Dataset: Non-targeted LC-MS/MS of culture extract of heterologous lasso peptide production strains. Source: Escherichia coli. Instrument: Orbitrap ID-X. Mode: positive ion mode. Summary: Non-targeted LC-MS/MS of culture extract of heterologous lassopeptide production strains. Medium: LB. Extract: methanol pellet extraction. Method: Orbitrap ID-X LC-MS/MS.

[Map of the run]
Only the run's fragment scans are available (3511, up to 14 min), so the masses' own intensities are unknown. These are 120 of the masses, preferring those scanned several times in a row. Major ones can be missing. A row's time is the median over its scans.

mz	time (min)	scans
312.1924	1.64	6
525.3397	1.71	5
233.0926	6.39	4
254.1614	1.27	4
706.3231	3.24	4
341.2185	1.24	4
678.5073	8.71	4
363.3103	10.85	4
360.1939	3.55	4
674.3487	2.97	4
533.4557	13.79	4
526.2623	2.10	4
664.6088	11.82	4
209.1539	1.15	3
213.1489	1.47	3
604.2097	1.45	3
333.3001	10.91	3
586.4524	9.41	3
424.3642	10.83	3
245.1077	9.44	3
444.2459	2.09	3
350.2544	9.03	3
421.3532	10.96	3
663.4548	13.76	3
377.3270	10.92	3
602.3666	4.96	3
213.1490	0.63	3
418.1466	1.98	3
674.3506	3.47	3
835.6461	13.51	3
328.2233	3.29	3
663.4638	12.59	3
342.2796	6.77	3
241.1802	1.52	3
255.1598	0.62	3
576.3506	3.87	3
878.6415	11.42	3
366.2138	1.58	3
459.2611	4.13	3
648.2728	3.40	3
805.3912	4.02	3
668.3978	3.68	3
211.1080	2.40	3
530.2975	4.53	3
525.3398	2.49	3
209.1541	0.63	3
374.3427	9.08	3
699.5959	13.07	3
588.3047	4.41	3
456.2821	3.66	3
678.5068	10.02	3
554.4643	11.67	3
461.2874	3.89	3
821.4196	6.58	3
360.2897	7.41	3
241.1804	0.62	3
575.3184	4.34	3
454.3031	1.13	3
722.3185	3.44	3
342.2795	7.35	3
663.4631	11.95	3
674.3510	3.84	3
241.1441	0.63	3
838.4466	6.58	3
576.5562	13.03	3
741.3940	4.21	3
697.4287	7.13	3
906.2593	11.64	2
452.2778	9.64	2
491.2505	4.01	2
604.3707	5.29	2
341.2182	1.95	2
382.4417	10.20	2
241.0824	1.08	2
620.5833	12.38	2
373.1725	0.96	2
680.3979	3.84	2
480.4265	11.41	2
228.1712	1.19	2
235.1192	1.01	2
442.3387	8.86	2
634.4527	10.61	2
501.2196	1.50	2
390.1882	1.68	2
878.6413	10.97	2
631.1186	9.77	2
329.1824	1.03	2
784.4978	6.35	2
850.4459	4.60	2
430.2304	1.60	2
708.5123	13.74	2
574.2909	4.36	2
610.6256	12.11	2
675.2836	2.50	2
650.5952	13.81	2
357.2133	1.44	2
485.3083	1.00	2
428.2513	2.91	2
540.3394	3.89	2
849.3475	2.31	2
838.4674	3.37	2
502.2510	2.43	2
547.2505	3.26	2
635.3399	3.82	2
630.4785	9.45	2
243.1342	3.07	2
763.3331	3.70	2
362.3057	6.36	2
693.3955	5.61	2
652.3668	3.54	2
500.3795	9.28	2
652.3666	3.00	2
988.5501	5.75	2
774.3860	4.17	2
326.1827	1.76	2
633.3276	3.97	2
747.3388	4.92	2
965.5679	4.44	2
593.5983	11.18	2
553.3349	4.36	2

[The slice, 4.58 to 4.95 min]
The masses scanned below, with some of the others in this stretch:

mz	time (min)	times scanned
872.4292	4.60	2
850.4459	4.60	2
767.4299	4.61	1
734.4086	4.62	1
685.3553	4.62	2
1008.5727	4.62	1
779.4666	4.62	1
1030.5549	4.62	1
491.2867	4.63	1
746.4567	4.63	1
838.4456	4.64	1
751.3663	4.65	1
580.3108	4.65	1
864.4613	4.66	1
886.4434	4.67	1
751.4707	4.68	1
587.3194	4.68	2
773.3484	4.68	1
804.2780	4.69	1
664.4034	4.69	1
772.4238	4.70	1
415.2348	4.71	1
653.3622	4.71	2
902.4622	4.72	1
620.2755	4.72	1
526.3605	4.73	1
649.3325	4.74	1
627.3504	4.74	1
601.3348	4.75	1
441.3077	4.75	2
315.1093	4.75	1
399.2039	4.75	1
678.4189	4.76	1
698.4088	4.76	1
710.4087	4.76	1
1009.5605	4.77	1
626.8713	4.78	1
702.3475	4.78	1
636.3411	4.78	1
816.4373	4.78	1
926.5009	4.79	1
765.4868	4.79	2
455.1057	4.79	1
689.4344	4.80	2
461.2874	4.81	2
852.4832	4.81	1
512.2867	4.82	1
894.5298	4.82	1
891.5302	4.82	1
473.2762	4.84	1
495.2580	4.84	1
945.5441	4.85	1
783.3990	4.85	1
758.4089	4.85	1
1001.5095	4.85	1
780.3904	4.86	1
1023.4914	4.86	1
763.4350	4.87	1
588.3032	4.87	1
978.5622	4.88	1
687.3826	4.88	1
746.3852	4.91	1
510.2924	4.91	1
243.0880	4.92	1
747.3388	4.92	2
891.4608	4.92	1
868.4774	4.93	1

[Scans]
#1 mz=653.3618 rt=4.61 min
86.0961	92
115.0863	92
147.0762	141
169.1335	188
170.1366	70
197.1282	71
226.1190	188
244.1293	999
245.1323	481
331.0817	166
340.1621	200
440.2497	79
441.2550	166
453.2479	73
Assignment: Best ion formula, uncertain: C29H49N8O9+.
Assigned peaks: m/z 86.0961 C5H12N+ | m/z 115.0863 C5H11N2O+ | m/z 147.0762 C5H11N2O3+ | m/z 169.1335 C9H17N2O+ | m/z 197.1282 C10H17N2O2+ | m/z 226.1190 C10H16N3O3+ | m/z 244.1293 C10H18N3O4+ | m/z 340.1621 C14H22N5O5+ | m/z 440.2497 C20H34N5O6+

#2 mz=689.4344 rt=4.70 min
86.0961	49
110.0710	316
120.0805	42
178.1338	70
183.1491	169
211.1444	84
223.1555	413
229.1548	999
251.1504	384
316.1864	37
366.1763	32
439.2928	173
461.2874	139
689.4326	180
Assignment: [M+H]+ of C34H56N8O7; a weak lead is CC(C)CC(NC(=O)C1CCCN1C(=O)C(CC(C)C)NC(=O)C1CCCN1C(=O)C(CC(C)C)NC(=O)C(N)Cc1cnc[nH]1)C(=O)O or something close to it.
Assigned peaks: m/z 86.0961 C5H12N+ | m/z 110.0710 C5H8N3+ | m/z 120.0805 C8H10N+ | m/z 178.1338 C10H16N3+ | m/z 183.1491 C10H19N2O+ | m/z 211.1444 C11H19N2O2+ | m/z 223.1555 C11H19N4O+ | m/z 229.1548 C11H21N2O3+ | m/z 251.1504 C12H19N4O2+ | m/z 461.2874 C23H37N6O4+ | m/z 689.4326 precursor
Ranked candidates for C34H56N8O7 [M+H]+: CC(C)CC(NC(=O)C1CCCN1C(=O)C(CC(C)C)NC(=O)C1CCCN1C(=O)C(CC(C)C)NC(=O)C(N)Cc1cnc[nH]1)C(=O)O (31%) | CC(C)CC(N)C(=O)NC(Cc1cnc[nH]1)C(=O)NC(CC(C)C)C(=O)N1CCCC1C(=O)NC(CC(C)C)C(=O)N1CCCC1C(=O)O (4%) | something else (65%)

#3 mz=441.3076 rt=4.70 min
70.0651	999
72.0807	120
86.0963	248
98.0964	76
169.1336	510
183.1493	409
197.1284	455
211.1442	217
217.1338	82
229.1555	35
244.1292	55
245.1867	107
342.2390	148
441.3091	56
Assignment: Likely formula C22H40N4O5 ([M+H]+, ion C22H41N4O5+).
Assigned peaks: m/z 70.0651 C4H8N+ | m/z 72.0807 C4H10N+ | m/z 86.0963 C5H12N+ | m/z 98.0964 C6H12N+ | m/z 169.1336 C9H17N2O+ | m/z 183.1493 C10H19N2O+ | m/z 197.1284 C10H17N2O2+ | m/z 211.1442 C11H19N2O2+ | m/z 217.1338 C13H17N2O+ | m/z 244.1292 C10H18N3O4+ | m/z 245.1867 C12H25N2O3+ | m/z 342.2390 C17H32N3O4+ | m/z 441.3091 precursor

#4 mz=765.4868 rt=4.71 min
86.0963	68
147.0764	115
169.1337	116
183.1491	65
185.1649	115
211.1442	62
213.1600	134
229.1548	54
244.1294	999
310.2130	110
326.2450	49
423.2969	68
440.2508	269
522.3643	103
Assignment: Likely formula C37H64N8O9 ([M+H]+, ion C37H65N8O9+).
Assigned peaks: m/z 86.0963 C5H12N+ | m/z 147.0764 C5H11N2O3+ | m/z 169.1337 C9H17N2O+ | m/z 183.1491 C10H19N2O+ | m/z 185.1649 C10H21N2O+ | m/z 211.1442 C11H19N2O2+ | m/z 213.1600 C11H21N2O2+ | m/z 229.1548 C11H21N2O3+ | m/z 310.2130 C16H28N3O3+ | m/z 440.2508 C20H34N5O6+

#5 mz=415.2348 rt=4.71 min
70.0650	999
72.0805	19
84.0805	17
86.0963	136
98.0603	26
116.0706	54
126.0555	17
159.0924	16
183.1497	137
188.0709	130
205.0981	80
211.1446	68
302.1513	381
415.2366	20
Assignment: Likely formula C22H30N4O4 ([M+H]+, ion C22H31N4O4+). Likely class: Carboxylic acids and derivatives.
Assigned peaks: m/z 70.0650 C4H8N+ | m/z 86.0963 C5H12N+ | m/z 116.0706 C5H10NO2+ | m/z 183.1497 C10H19N2O+ | m/z 188.0709 C11H10NO2+ | m/z 211.1446 C11H19N2O2+ | m/z 415.2366 precursor
Ranked candidates for C22H30N4O4 [M+H]+: CC(C)CC(N)C(=O)N1CCCC1C(=O)NC(Cc1c[nH]c2ccccc12)C(=O)O (17%) | CCC(C)C(N)C(=O)N1CCCC1C(=O)NC(Cc1c[nH]c2ccccc12)C(=O)O (6%) | something else (77%)

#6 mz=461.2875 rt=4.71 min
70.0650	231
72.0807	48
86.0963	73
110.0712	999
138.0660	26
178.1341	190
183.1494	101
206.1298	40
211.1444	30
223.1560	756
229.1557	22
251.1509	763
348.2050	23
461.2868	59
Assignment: Candidate ion formulas, none certain: C23H37N6O4+, score 0.11. Small ions: 110.0712 C5H8N3+, 86.0963 C5H12N+, 70.0650 C4H8N+. Possible markers: 110.0712 (histidine immonium), 70.0650 (proline immonium).

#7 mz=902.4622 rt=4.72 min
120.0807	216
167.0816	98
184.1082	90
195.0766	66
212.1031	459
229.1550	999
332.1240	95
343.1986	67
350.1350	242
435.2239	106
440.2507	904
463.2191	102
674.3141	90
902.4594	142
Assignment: [M+H]+ of C42H63N9O13; a weak lead is CCC(C)C(NC(=O)C1CCCN1C(=O)C(CC(N)=O)NC(=O)C1CCCN1C(=O)C(NC(=O)C(CC(=O)O)NC(=O)C(CO)NC(=O)C(N)Cc1ccccc1)C(C)CC)C(=O)O or something close to it. Likely class: Peptidomimetics.
Assigned peaks: m/z 120.0807 C8H10N+ | m/z 167.0816 C8H11N2O2+ | m/z 184.1082 C8H14N3O2+ | m/z 195.0766 C9H11N2O3+ | m/z 212.1031 C9H14N3O3+ | m/z 229.1550 C11H21N2O3+ | m/z 902.4594 precursor
Ranked candidates for C42H63N9O13 [M+H]+: CCC(C)C(NC(=O)C1CCCN1C(=O)C(CC(N)=O)NC(=O)C1CCCN1C(=O)C(NC(=O)C(CC(=O)O)NC(=O)C(CO)NC(=O)C(N)Cc1ccccc1)C(C)CC)C(=O)O (28%) | something else (72%)

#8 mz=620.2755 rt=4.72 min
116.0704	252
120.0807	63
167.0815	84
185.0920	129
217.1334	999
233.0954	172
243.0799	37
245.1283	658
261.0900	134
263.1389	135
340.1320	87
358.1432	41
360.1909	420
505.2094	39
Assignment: Likely formula C29H41N5O8S ([M+H]+, ion C29H42N5O8S+). Likely class: Polypeptides.
Assigned peaks: m/z 116.0704 C5H10NO2+ | m/z 120.0807 C8H10N+ | m/z 167.0815 C8H11N2O2+ | m/z 185.0920 C8H13N2O3+ | m/z 217.1334 C13H17N2O+ | m/z 245.1283 C14H17N2O2+ | m/z 263.1389 C14H19N2O3+ | m/z 358.1432 C15H24N3O5S+
Ranked candidates for C29H41N5O8S [M+H]+: CSCCC(NC(=O)C(N)CCC(=O)O)C(=O)N1CCCC1C(=O)NC(Cc1ccccc1)C(=O)N1CCCC1C(=O)O (in silico) (23%) | something else (77%)

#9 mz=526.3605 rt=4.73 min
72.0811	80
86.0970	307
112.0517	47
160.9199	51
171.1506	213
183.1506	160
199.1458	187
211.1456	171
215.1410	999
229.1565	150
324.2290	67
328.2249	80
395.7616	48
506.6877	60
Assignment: Best ion formula, uncertain: C26H48N5O6+.
Assigned peaks: m/z 72.0811 C4H10N+ | m/z 86.0970 C5H12N+ | m/z 215.1410 C13H17N3+• | m/z 229.1565 C14H19N3+• | m/z 324.2290 C17H30N3O3+

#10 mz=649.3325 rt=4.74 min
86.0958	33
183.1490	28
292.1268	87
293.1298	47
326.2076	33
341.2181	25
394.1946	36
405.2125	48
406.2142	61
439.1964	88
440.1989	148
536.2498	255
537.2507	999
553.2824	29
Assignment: Composition C32H46N6NaO7+; not identified further. This scan alone may not settle the call.

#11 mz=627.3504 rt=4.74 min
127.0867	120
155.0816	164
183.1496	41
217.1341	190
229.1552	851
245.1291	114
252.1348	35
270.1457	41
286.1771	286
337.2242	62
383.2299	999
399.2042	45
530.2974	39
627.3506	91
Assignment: [M+H]+ of C32H46N6O7; probably Isoleucine, L-prolyl-phenylalanyl-prolylglycyl-prolyl-, CCC(C)C(NC(=O)C1CCCN1C(=O)CNC(=O)C1CCCN1C(=O)C(Cc1ccccc1)NC(=O)C1CCCN1)C(=O)O or a near isomer. Likely class: Polypeptides.
Assigned peaks: m/z 127.0867 C6H11N2O+ | m/z 155.0816 C7H11N2O2+ | m/z 183.1496 C10H19N2O+ | m/z 217.1341 C13H17N2O+ | m/z 229.1552 C11H21N2O3+ | m/z 245.1291 C14H17N2O2+ | m/z 337.2242 C17H29N4O3+ | m/z 627.3506 precursor

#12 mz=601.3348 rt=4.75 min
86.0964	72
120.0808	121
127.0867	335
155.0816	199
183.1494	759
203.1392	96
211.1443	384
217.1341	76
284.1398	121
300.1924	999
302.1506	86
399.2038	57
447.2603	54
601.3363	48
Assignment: Likely formula C30H44N6O7 ([M+H]+, ion C30H45N6O7+). Likely class: Polypeptides. This scan alone may not settle the call.
Assigned peaks: m/z 86.0964 C5H12N+ | m/z 120.0808 C8H10N+ | m/z 127.0867 C6H11N2O+ | m/z 155.0816 C7H11N2O2+ | m/z 183.1494 C10H19N2O+ | m/z 203.1392 C9H19N2O3+ | m/z 211.1443 C11H19N2O2+ | m/z 217.1341 C13H17N2O+ | m/z 284.1398 C16H18N3O2+ | m/z 300.1924 C14H26N3O4+ | m/z 302.1506 C16H20N3O3+ | m/z 447.2603 C23H35N4O5+ | m/z 601.3363 precursor

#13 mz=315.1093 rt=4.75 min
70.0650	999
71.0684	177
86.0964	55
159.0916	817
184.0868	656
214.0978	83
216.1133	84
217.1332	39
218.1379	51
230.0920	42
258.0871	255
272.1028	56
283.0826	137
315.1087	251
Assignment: Likely formula C15H14N4O4 ([M+H]+, ion C15H15N4O4+). This scan alone may not settle the call.
Assigned peaks: m/z 70.0650 C4H8N+ | m/z 159.0916 C10H11N2+ | m/z 184.0868 C11H10N3+ | m/z 214.0978 C12H12N3O+ | m/z 216.1133 C12H14N3O+ | m/z 230.0920 C12H12N3O2+ | m/z 258.0871 C13H12N3O3+ | m/z 272.1028 C14H14N3O3+ | m/z 283.0826 C14H11N4O3+ | m/z 315.1087 precursor

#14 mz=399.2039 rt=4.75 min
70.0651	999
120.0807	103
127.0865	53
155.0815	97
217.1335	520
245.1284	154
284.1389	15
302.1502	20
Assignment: Likely formula C21H26N4O4 ([M+H]+, ion C21H27N4O4+).
Assigned peaks: m/z 70.0651 C4H8N+ | m/z 120.0807 C8H10N+ | m/z 127.0865 C6H11N2O+ | m/z 155.0815 C7H11N2O2+ | m/z 217.1335 C13H17N2O+ | m/z 245.1284 C14H17N2O2+

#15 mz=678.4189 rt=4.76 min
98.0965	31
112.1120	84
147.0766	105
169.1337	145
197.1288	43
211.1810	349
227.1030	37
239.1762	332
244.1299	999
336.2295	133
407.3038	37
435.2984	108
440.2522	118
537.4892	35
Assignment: Best ion formula, uncertain: C33H56N7O8+.
Assigned peaks: m/z 112.1120 C7H14N+ | m/z 147.0766 C5H11N2O3+ | m/z 169.1337 C9H17N2O+ | m/z 197.1288 C10H17N2O2+ | m/z 211.1810 C12H23N2O+ | m/z 239.1762 C13H23N2O2+

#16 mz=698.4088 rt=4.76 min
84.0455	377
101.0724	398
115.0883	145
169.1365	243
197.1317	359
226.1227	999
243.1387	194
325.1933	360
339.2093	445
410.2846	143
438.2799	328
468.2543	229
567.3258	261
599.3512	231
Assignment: Likely formula C32H55N7O10 ([M+H]+, ion C32H56N7O10+). This scan alone may not settle the call.
Assigned peaks: m/z 197.1317 C15H17+ | m/z 226.1227 C15H16NO+ | m/z 243.1387 C16H19O2+ | m/z 339.2093 C26H27+ | m/z 438.2799 C19H40N3O8+

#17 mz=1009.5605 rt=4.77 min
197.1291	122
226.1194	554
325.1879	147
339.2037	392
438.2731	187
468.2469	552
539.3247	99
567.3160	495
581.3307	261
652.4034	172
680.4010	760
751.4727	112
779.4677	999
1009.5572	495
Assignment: No annotation.

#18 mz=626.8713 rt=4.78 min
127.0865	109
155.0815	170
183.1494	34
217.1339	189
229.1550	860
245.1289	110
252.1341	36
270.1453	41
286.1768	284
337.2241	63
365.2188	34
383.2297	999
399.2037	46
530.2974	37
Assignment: Small ions: 155.0815 C7H11N2O2+, 127.0865 C6H11N2O+.

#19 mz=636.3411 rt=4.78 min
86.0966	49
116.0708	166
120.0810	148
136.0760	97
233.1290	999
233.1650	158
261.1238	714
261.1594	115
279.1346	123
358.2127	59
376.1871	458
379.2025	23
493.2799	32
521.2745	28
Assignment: Likely formula C34H45N5O7 ([M+H]+, ion C34H46N5O7+).
Assigned peaks: m/z 86.0966 C5H12N+ | m/z 116.0708 C5H10NO2+ | m/z 120.0810 C8H10N+ | m/z 136.0760 C8H10NO+ | m/z 233.1290 C13H17N2O2+ | m/z 233.1650 C14H21N2O+ | m/z 261.1238 C14H17N2O3+ | m/z 261.1594 C15H21N2O2+ | m/z 279.1346 C14H19N2O4+ | m/z 358.2127 C20H28N3O3+ | m/z 376.1871 C19H26N3O5+
Ranked candidates for C34H45N5O7 [M+H]+: CC(C)CC(NC(=O)C(N)Cc1ccccc1)C(=O)N1CCCC1C(=O)NC(Cc1ccc(O)cc1)C(=O)N1CCCC1C(=O)O (in silico) (6%) | CCC(C)C(NC(=O)C(N)Cc1ccccc1)C(=O)N1CCCC1C(=O)NC(Cc1ccc(O)cc1)C(=O)N1CCCC1C(=O)O (in silico) (5%) | something else (89%)

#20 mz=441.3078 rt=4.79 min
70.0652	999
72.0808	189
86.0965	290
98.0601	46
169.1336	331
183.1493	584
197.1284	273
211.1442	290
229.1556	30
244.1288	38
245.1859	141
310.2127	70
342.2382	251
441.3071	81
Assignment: Likely formula C22H40N4O5 ([M+H]+, ion C22H41N4O5+).
Assigned peaks: m/z 70.0652 C4H8N+ | m/z 72.0808 C4H10N+ | m/z 86.0965 C5H12N+ | m/z 98.0601 C5H8NO+ | m/z 169.1336 C9H17N2O+ | m/z 183.1493 C10H19N2O+ | m/z 197.1284 C10H17N2O2+ | m/z 211.1442 C11H19N2O2+ | m/z 245.1859 C12H25N2O3+ | m/z 310.2127 C16H28N3O3+ | m/z 342.2382 C17H32N3O4+ | m/z 441.3071 precursor

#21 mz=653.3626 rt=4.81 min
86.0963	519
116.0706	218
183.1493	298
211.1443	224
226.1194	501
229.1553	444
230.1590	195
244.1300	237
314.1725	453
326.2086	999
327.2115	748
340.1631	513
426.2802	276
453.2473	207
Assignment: Likely formula C29H48N8O9 ([M+H]+, ion C29H49N8O9+). This scan alone may not settle the call.
Assigned peaks: m/z 86.0963 C5H12N+ | m/z 116.0706 C5H10NO2+ | m/z 183.1493 C10H19N2O+ | m/z 211.1443 C11H19N2O2+ | m/z 226.1194 C10H16N3O3+ | m/z 229.1553 C11H21N2O3+ | m/z 314.1725 C15H20N7O+ | m/z 426.2802 C18H40N3O8+

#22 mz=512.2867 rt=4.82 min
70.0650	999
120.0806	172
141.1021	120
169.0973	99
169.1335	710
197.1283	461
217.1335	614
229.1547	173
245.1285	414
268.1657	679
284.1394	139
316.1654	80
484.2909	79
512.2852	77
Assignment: Likely formula C27H37N5O5 ([M+H]+, ion C27H38N5O5+).
Assigned peaks: m/z 70.0650 C4H8N+ | m/z 120.0806 C8H10N+ | m/z 141.1021 C7H13N2O+ | m/z 169.0973 C8H13N2O2+ | m/z 169.1335 C9H17N2O+ | m/z 197.1283 C10H17N2O2+ | m/z 217.1335 C13H17N2O+ | m/z 229.1547 C11H21N2O3+ | m/z 245.1285 C14H17N2O2+ | m/z 268.1657 C13H22N3O3+ | m/z 284.1394 C16H18N3O2+ | m/z 316.1654 C17H22N3O3+ | m/z 484.2909 C26H38N5O4+ | m/z 512.2852 precursor
Ranked candidates for C27H37N5O5 [M+H]+: CC1NC(=O)C(C(C)C)NC(=O)C2CCCN2C(=O)C(Cc2ccccc2)NC(=O)C2CCCN2C1=O (in silico) (15%) | something else (85%)

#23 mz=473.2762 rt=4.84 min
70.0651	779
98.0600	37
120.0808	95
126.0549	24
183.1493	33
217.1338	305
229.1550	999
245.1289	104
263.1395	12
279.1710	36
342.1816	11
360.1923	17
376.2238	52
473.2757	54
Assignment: Likely formula C25H36N4O5 ([M+H]+, ion C25H37N4O5+). Likely class: Polypeptides.
Assigned peaks: m/z 70.0651 C4H8N+ | m/z 120.0808 C8H10N+ | m/z 217.1338 C13H17N2O+ | m/z 229.1550 C11H21N2O3+ | m/z 245.1289 C14H17N2O2+ | m/z 376.2238 C20H30N3O4+ | m/z 473.2757 precursor
Ranked candidates for C25H36N4O5 [M+H]+: CCC(C)C(NC(=O)C1CCCN1C(=O)C(Cc1ccccc1)NC(=O)C1CCCN1)C(=O)O (in silico) (16%) | CC(C)CC(NC(=O)C1CCCN1C(=O)C(Cc1ccccc1)NC(=O)C1CCCN1)C(=O)O (in silico) (5%) | something else (79%)

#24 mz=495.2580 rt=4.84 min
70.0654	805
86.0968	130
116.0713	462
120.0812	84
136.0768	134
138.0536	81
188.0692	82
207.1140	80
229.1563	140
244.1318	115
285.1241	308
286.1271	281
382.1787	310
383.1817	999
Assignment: Appears at about the same time as scan 23, and the two masses fit one molecule, C25H36N4O5, as [M+H]+ there and [M+Na]+ here. Without that clue: Small ions: 120.0812 C8H10N+, 86.0968 C5H12N+, 70.0654 C4H8N+. Possible markers: 70.0654 (proline immonium).

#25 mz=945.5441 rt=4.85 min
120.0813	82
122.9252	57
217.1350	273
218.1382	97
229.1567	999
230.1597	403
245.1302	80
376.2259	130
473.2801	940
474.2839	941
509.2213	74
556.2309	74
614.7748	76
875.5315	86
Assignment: Comes out with scan 23, and the two masses fit one molecule, C25H36N4O5, as [M+H]+ there and [2M+H]+ here. The ion is then C50H73N8O10+.
Assigned peaks: m/z 120.0813 C8H10N+ | m/z 229.1567 C14H19N3+• | m/z 376.2259 C25H30NO2+
Ranked candidates for C25H36N4O5 [2M+H]+: CCC(C)C(NC(=O)C1CCCN1C(=O)C(Cc1ccccc1)NC(=O)C1CCCN1)C(=O)O (in silico) (10%) | CC(C)CC(NC(=O)C1CCCN1C(=O)C(Cc1ccccc1)NC(=O)C1CCCN1)C(=O)O (in silico) (8%) | something else (82%)

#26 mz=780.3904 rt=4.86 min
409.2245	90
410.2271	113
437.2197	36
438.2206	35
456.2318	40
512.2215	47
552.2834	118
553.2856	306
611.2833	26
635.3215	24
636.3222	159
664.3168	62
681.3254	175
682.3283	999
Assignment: Likely formula C37H55N7O10 ([M+Na]+, ion C37H55N7NaO10+). Likely class: Carboxylic acids and derivatives. This scan alone may not settle the call.
Assigned peaks: m/z 681.3254 C34H45N6O9+ | m/z 682.3283 C34H49N3NaO10+
Ranked candidates for C37H55N7O10 [M+Na]+: CC(NC(=O)C(N)C(C)C)C(=O)N1CCCC1C(=O)NC(Cc1ccccc1)C(=O)N1CCCC1C(=O)NC(CCC(=O)O)C(=O)NC(C(=O)O)C(C)C (in silico) (17%) | something else (83%)

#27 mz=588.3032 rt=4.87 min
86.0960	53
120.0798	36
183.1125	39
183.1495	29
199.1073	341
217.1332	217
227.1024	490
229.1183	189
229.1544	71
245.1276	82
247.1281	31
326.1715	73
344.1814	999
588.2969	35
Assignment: Likely formula C29H41N5O8 ([M+H]+, ion C29H42N5O8+).
Assigned peaks: m/z 86.0960 C5H12N+ | m/z 199.1073 C9H15N2O3+ | m/z 217.1332 C13H17N2O+ | m/z 227.1024 C10H15N2O4+ | m/z 229.1183 C10H17N2O4+ | m/z 229.1544 C11H21N2O3+ | m/z 245.1276 C14H17N2O2+ | m/z 326.1715 C15H24N3O5+ | m/z 344.1814 C15H26N3O6+ | m/z 588.2969 precursor
Ranked candidates for C29H41N5O8 [M+H]+: CC(C)C(NC(=O)C(CCC(=O)O)NC(=O)C1CCCN1C(=O)C(Cc1ccccc1)NC(=O)C1CCCN1)C(=O)O (in silico) (18%) | CC(C)C(NC(=O)C(CCC(=O)O)NC(=O)C1CCCN1C(=O)C1CCCN1C(=O)C(N)Cc1ccccc1)C(=O)O (in silico) (3%) | something else (79%)

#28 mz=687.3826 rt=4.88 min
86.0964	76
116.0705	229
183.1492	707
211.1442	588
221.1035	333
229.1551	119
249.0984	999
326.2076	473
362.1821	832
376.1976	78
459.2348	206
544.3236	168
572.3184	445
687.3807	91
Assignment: Likely formula C33H50N8O8 ([M+H]+, ion C33H51N8O8+). Likely class: Polypeptides.
Assigned peaks: m/z 86.0964 C5H12N+ | m/z 116.0705 C5H10NO2+ | m/z 183.1492 C10H19N2O+ | m/z 211.1442 C11H19N2O2+ | m/z 221.1035 C10H13N4O2+ | m/z 229.1551 C11H21N2O3+ | m/z 249.0984 C11H13N4O3+ | m/z 459.2348 C22H31N6O5+ | m/z 544.3236 C27H42N7O5+ | m/z 572.3184 C28H42N7O6+ | m/z 687.3807 precursor
Ranked candidates for C33H50N8O8 [M+H]+: CC(C)CC(NC(=O)C1CCCN1C(=O)C(CC(C)C)NC(=O)C(Cc1cnc[nH]1)NC(=O)C1CCC(=O)N1)C(=O)N1CCCC1C(=O)O (in silico) (7%) | CCC(C)C(NC(=O)C1CCCN1C(=O)C(CC(C)C)NC(=O)C(Cc1cnc[nH]1)NC(=O)C1CCC(=O)N1)C(=O)N1CCCC1C(=O)O (in silico) (5%) | something else (88%)

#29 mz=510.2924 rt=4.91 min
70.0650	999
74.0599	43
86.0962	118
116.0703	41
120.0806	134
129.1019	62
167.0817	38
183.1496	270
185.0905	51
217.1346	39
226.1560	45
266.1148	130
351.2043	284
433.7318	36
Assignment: Best ion formula, uncertain: C24H40N5O7+. Another ion of the same compound would help confirm this.
Assigned peaks: m/z 70.0650 C4H8N+ | m/z 74.0599 C3H8NO+ | m/z 86.0962 C5H12N+ | m/z 116.0703 C5H10NO2+ | m/z 120.0806 C8H10N+ | m/z 129.1019 C6H13N2O+ | m/z 183.1496 C10H19N2O+ | m/z 266.1148 C14H18O5+• | m/z 351.2043 C19H29NO5+•

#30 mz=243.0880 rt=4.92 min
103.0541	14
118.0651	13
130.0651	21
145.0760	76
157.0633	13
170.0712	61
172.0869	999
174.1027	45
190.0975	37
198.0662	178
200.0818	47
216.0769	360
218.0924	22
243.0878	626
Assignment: Putatively lumichrome (C12H10N4O2, [M+H]+): Cc1cc2nc3[nH]c(=O)[nH]c(=O)c3nc2cc1C.
Assigned peaks: m/z 103.0541 C8H7+ | m/z 118.0651 C8H8N+ | m/z 130.0651 C9H8N+ | m/z 145.0760 C9H9N2+ | m/z 170.0712 C10H8N3+ | m/z 172.0869 C10H10N3+ | m/z 198.0662 C11H8N3O+ | m/z 200.0818 C11H10N3O+ | m/z 216.0769 C11H10N3O2+ | m/z 243.0878 precursor

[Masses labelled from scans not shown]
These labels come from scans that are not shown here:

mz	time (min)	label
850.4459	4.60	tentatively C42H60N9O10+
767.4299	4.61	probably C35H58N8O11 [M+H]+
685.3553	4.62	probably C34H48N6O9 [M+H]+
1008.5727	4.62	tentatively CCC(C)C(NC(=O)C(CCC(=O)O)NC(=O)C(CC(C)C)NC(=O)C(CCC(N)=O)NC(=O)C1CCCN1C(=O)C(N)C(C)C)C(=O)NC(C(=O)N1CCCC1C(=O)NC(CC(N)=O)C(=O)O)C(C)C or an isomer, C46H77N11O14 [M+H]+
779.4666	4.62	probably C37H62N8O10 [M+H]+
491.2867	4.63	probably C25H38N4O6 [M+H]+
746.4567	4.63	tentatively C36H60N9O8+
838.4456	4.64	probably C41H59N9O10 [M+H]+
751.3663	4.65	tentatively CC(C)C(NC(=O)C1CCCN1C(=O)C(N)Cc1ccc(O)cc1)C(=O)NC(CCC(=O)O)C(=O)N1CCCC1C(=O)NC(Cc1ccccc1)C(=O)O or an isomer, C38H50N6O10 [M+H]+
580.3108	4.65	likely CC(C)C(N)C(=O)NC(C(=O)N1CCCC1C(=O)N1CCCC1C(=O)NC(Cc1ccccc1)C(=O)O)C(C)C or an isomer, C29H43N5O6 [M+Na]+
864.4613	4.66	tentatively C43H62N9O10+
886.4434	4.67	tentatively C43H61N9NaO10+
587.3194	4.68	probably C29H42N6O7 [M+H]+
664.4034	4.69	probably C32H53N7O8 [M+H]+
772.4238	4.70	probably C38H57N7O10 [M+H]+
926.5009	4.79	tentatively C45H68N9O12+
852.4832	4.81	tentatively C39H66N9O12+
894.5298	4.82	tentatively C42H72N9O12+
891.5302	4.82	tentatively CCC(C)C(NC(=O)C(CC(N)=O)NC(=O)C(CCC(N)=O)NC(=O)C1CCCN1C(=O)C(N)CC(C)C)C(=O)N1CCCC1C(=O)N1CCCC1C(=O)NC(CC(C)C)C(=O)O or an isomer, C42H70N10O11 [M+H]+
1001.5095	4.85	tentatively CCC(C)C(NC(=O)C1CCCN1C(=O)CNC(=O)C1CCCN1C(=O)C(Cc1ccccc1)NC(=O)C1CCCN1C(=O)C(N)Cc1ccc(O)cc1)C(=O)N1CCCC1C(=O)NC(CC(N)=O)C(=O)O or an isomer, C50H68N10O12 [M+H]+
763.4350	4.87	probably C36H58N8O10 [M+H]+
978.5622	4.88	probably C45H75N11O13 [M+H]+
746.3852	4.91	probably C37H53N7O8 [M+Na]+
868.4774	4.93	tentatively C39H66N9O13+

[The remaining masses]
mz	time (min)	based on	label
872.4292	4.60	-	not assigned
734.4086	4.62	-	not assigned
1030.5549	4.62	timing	probably [M+Na]+ of the molecule that gives 1008.5727 (C46H77N11O14)
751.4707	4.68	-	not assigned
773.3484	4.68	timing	probably [M+Na]+ of the molecule that gives 751.3663 (C38H50N6O10)
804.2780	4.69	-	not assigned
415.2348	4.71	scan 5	probably C22H30N4O4 [M+H]+
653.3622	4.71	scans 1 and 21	probably C29H48N8O9 [M+H]+
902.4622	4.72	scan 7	tentatively CCC(C)C(NC(=O)C1CCCN1C(=O)C(CC(N)=O)NC(=O)C1CCCN1C(=O)C(NC(=O)C(CC(=O)O)NC(=O)C(CO)NC(=O)C(N)Cc1ccccc1)C(C)CC)C(=O)O or an isomer, C42H63N9O13 [M+H]+
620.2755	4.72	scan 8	probably C29H41N5O8S [M+H]+
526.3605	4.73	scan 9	tentatively C26H48N5O6+
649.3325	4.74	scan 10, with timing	probably [M+Na]+ of the molecule that gives 627.3504 (C32H46N6O7)
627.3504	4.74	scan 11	likely Isoleucine, L-prolyl-phenylalanyl-prolylglycyl-prolyl- or an isomer, C32H46N6O7 [M+H]+
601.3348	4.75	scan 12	probably C30H44N6O7 [M+H]+
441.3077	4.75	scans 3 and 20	probably C22H40N4O5 [M+H]+
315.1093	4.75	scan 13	probably C15H14N4O4 [M+H]+
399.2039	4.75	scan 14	probably C21H26N4O4 [M+H]+
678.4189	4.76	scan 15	tentatively C33H56N7O8+
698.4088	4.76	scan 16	probably C32H55N7O10 [M+H]+
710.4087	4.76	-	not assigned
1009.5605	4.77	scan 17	not assigned
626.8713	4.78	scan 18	not assigned
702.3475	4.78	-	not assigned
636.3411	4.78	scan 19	probably C34H45N5O7 [M+H]+
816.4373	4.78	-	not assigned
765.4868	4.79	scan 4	probably C37H64N8O9 [M+H]+
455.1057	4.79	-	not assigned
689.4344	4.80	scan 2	tentatively CC(C)CC(NC(=O)C1CCCN1C(=O)C(CC(C)C)NC(=O)C1CCCN1C(=O)C(CC(C)C)NC(=O)C(N)Cc1cnc[nH]1)C(=O)O or an isomer, C34H56N8O7 [M+H]+
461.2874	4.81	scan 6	not assigned
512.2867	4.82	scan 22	probably C27H37N5O5 [M+H]+
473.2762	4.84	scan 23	probably C25H36N4O5 [M+H]+
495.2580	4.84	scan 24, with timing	probably [M+Na]+ of the molecule that gives 473.2762 (C25H36N4O5)
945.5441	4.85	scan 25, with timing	probably [2M+H]+ of the molecule that gives 473.2762 (C25H36N4O5)
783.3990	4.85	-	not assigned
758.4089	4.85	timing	probably [M+H]+ of the molecule that gives 780.3904 (C37H55N7O10)
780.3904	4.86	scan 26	probably C37H55N7O10 [M+Na]+
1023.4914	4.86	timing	probably [M+Na]+ of the molecule that gives 1001.5095 (C50H68N10O12)
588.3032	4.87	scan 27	probably C29H41N5O8 [M+H]+
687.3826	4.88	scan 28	probably C33H50N8O8 [M+H]+
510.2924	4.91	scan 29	tentatively C24H40N5O7+
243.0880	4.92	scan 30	putatively lumichrome, C12H10N4O2 [M+H]+
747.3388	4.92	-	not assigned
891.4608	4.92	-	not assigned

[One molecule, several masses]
- At 4.62 min, 2 masses probably come from one molecule, tentatively CCC(C)C(NC(=O)C(CCC(=O)O)NC(=O)C(CC(C)C)NC(=O)C(CCC(N)=O)NC(=O)C1CCCN1C(=O)C(N)C(C)C)C(=O)NC(C(=O)N1CCCC1C(=O)NC(CC(N)=O)C(=O)O)C(C)C or an isomer (C46H77N11O14): 1008.5727 [M+H]+ and 1030.5549 [M+Na]+.
- At 4.65 min, 2 masses probably come from one molecule, tentatively CC(C)C(NC(=O)C1CCCN1C(=O)C(N)Cc1ccc(O)cc1)C(=O)NC(CCC(=O)O)C(=O)N1CCCC1C(=O)NC(Cc1ccccc1)C(=O)O or an isomer (C38H50N6O10): 751.3663 [M+H]+ and 773.3484 [M+Na]+.
- At 4.74 min, 2 masses probably come from one molecule, likely Isoleucine, L-prolyl-phenylalanyl-prolylglycyl-prolyl- or an isomer (C32H46N6O7): 627.3504 [M+H]+ and 649.3325 [M+Na]+.
- At 4.84 min, 3 masses probably come from one molecule, C25H36N4O5: 473.2762 [M+H]+, 495.2580 [M+Na]+ and 945.5441 [2M+H]+.
- At 4.85 min, 2 masses probably come from one molecule, tentatively CCC(C)C(NC(=O)C1CCCN1C(=O)CNC(=O)C1CCCN1C(=O)C(Cc1ccccc1)NC(=O)C1CCCN1C(=O)C(N)Cc1ccc(O)cc1)C(=O)N1CCCC1C(=O)NC(CC(N)=O)C(=O)O or an isomer (C50H68N10O12): 1001.5095 [M+H]+ and 1023.4914 [M+Na]+.
- At 4.86 min, 2 masses probably come from one molecule, C37H55N7O10: 780.3904 [M+Na]+ and 758.4089 [M+H]+.